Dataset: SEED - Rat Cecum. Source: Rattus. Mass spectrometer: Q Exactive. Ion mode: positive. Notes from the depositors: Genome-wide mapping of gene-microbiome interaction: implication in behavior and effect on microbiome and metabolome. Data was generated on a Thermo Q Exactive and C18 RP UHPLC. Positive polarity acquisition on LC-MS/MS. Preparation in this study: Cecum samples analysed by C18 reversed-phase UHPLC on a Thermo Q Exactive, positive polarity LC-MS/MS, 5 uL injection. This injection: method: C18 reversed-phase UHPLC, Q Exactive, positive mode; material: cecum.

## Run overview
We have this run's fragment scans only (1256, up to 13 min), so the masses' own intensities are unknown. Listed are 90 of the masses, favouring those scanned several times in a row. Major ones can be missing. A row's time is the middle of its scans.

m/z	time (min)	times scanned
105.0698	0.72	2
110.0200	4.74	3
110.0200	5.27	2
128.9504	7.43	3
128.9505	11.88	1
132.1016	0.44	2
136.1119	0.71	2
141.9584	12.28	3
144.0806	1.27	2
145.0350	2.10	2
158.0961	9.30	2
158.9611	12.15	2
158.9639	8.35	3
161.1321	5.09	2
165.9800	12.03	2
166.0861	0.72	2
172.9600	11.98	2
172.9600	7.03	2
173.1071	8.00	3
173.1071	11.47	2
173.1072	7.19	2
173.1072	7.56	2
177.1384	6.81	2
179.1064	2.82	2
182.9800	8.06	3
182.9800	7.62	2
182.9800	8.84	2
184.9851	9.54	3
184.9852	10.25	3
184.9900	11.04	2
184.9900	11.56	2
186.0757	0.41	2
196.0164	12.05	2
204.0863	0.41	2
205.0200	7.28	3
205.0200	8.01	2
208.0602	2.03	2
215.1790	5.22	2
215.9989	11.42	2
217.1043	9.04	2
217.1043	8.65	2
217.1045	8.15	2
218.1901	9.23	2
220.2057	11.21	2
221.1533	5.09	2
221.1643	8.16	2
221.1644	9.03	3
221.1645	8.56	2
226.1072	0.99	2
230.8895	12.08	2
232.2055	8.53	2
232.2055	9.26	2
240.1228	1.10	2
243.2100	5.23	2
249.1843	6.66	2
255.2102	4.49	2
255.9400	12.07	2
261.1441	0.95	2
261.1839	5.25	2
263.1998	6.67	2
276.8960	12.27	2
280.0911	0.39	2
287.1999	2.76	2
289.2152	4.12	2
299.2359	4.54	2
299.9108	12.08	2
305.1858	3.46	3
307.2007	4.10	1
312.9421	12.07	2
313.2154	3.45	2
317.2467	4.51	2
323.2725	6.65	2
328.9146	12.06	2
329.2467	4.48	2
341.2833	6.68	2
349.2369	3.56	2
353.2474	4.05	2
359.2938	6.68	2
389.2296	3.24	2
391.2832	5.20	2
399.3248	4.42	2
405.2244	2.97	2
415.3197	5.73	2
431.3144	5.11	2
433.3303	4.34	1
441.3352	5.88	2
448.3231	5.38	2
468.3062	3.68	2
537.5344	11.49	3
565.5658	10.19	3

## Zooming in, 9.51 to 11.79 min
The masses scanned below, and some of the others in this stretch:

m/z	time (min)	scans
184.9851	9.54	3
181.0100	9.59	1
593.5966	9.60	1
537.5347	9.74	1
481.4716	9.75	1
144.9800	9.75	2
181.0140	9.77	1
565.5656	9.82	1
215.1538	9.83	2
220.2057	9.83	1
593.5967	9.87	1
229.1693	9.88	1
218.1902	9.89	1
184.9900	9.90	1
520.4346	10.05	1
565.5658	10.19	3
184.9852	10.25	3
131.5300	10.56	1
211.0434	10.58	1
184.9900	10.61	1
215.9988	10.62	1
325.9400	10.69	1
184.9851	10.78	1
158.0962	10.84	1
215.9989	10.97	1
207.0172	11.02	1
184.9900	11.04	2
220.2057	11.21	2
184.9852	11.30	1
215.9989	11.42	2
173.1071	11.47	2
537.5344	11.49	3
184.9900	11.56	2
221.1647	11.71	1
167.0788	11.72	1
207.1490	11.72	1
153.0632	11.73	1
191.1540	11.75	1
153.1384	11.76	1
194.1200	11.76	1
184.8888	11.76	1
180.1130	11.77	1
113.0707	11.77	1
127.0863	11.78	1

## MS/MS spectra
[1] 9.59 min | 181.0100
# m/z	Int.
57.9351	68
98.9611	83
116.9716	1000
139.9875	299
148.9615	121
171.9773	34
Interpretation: Reads as inorganic or metal-containing ion. (p = 0.80)

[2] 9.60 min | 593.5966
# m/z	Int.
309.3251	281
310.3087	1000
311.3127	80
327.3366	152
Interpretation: Likely CCCCCCCCCCCCCCCCCC(=O)NCCNC(=O)CCCCCCCCCCCCCCCCC or a close isomer (C38H76N2O2, [M+H]+). (p = 0.75). Class: Fatty Acyls.
Peaks:
  309.3251: C20H41N2+
  310.3087: C20H40NO+
  327.3366: C20H43N2O+

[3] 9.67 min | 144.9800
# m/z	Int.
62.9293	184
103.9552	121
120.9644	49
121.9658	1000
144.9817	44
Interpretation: Reads as inorganic or metal-containing ion. This scan alone may not settle the call. (p = 0.75)

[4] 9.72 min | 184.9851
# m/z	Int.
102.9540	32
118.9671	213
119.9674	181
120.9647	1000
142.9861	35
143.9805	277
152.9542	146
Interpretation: Reads as inorganic or metal-containing ion. (p = 0.80)

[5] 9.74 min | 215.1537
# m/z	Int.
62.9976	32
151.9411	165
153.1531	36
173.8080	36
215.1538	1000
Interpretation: Best ion formula, uncertain: C14H19N2+.

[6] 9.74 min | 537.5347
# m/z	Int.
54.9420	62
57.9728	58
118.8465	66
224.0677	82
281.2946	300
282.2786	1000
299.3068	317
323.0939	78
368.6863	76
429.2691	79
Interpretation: Likely formula C34H68N2O2 ([M+H]+, ion C34H69N2O2+). (p = 0.77). Class: Fatty Acyls. This scan alone may not settle the call.
Chance of each structure for C34H68N2O2 [M+H]+:
  N-[2-(hexadecanoylamino)ethyl]hexadecanamide, CCCCCCCCCCCCCCCC(=O)NCCNC(=O)CCCCCCCCCCCCCCC, p=46%
  2-hexyl-N-[2-(2-hexyldecanoylamino)ethyl]decanamide, CCCCCCCCC(CCCCCC)C(=O)NCCNC(=O)C(CCCCCC)CCCCCCCC, p=14%
  something else, p=40%
Peaks:
  281.2946: C18H37N2+
  282.2786: C18H36NO+

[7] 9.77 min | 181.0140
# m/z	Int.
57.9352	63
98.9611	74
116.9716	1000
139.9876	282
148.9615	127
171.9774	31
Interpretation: Reads as inorganic or metal-containing ion. (p = 0.80)

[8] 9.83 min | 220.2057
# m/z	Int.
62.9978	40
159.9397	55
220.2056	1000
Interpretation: Best ion formula, uncertain: C15H26N+. This scan alone may not settle the call.

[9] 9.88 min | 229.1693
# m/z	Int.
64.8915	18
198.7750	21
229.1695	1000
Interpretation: Best ion formula, uncertain: C15H21N2+. This scan alone may not settle the call.

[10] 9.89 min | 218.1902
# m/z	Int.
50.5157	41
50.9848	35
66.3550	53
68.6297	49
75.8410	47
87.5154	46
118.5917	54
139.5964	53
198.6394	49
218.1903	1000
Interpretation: Best ion formula, uncertain: C15H24N+. This scan alone may not settle the call.

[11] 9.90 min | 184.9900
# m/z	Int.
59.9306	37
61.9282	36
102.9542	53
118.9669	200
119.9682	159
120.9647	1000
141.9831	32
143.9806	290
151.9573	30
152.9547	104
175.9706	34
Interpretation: Reads as inorganic or metal-containing ion. (p = 0.80)

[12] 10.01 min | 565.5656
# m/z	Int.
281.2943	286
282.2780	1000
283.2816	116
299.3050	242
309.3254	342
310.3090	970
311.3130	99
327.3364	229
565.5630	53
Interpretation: Likely N-[2-(hexadecanoylamino)ethyl]octadecanamide, CCCCCCCCCCCCCCCCCC(=O)NCCNC(=O)CCCCCCCCCCCCCCC or a close isomer (C36H72N2O2, [M+H]+). (p = 0.73). Class: Fatty Acyls.
Peaks:
  281.2943: C18H37N2+
  282.2780: C18H36NO+
  299.3050: C18H39N2O+
  309.3254: C20H41N2+
  310.3090: C20H40NO+
  327.3364: C20H43N2O+
  565.5630: precursor

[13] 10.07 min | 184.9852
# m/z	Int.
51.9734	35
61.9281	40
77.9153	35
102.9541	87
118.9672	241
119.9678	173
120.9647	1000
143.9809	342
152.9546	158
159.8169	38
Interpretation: Reads as inorganic or metal-containing ion. (p = 0.80)

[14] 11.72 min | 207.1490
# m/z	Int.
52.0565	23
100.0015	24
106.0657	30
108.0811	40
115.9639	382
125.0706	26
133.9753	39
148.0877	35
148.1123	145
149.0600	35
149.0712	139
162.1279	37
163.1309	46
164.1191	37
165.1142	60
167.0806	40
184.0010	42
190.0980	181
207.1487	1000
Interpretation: Best ion formula, uncertain: C12H19N2O+. This scan alone may not settle the call.

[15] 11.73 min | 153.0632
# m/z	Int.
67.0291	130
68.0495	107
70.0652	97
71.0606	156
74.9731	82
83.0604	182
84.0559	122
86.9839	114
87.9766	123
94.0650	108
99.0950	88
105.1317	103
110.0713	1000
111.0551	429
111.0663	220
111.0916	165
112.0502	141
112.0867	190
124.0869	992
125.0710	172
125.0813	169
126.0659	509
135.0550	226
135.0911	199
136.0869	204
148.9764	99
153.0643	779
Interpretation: Small ions: 112.0502 C4H6N3O+, 111.0663 C4H7N4+, 111.0551 C5H7N2O+, 84.0559 C3H6N3+, 83.0604 C4H7N2+, 71.0606 C3H7N2+, 70.0652 C4H8N+, 68.0495 C4H6N+. Formula: undetermined. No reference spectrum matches.

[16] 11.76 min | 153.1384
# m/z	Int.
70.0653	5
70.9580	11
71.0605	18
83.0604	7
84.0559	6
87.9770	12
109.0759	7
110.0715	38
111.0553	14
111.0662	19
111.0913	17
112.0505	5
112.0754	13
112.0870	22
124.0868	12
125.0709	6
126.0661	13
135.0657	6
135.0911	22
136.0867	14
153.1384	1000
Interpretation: Composition C9H17N2+; not identified further. This scan alone may not settle the call.

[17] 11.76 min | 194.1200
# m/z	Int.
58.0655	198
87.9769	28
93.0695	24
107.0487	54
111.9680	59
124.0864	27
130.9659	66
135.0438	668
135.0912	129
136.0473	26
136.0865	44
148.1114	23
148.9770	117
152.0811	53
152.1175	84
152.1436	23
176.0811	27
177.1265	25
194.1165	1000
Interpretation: Small ions: 58.0655 C3H8N+. Formula: undetermined. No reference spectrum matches.

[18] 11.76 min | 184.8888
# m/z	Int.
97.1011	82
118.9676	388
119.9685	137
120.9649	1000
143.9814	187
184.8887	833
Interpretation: Reads as inorganic or metal-containing ion. (p = 0.80)

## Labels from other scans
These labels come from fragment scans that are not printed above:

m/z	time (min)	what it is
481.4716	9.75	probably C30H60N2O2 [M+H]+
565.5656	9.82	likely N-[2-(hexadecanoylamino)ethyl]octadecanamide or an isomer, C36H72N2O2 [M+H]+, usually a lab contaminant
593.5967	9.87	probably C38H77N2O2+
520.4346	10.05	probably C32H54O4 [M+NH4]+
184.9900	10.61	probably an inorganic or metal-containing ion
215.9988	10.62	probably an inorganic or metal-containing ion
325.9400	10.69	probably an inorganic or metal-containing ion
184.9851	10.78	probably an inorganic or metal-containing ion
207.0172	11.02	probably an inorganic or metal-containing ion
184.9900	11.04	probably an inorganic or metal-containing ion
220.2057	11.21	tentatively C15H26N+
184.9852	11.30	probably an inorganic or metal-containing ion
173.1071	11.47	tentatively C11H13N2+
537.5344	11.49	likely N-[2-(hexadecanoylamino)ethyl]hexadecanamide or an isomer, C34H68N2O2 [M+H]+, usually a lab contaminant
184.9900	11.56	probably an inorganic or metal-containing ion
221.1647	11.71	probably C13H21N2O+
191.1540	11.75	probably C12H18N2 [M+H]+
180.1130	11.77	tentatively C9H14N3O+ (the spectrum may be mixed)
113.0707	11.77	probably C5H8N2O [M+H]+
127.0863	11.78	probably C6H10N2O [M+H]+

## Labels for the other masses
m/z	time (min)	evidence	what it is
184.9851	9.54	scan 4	probably an inorganic or metal-containing ion
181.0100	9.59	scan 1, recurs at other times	probably an inorganic or metal-containing ion (perhaps background, or a peak's tail)
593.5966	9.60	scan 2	likely CCCCCCCCCCCCCCCCCC(=O)NCCNC(=O)CCCCCCCCCCCCCCCCC or an isomer, C38H76N2O2 [M+H]+, usually a lab contaminant
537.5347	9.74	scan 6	probably C34H68N2O2 [M+H]+
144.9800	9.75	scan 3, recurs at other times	probably an inorganic or metal-containing ion (perhaps background, or a peak's tail)
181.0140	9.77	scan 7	probably an inorganic or metal-containing ion
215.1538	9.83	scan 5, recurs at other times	tentatively C14H19N2+ (perhaps background, or a peak's tail)
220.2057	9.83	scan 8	tentatively C15H26N+
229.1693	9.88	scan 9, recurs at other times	tentatively C15H21N2+ (perhaps background, or a peak's tail)
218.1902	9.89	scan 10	tentatively C15H24N+
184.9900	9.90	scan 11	probably an inorganic or metal-containing ion
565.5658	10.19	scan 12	likely N-[2-(hexadecanoylamino)ethyl]octadecanamide or an isomer, C36H72N2O2 [M+H]+, usually a lab contaminant
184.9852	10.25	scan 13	probably an inorganic or metal-containing ion
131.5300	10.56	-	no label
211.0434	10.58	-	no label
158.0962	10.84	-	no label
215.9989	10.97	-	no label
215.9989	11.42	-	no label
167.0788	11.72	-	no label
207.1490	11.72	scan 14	tentatively C12H19N2O+
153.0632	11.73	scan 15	no label
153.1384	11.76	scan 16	probably C9H17N2+
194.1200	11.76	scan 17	no label
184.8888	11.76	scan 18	probably an inorganic or metal-containing ion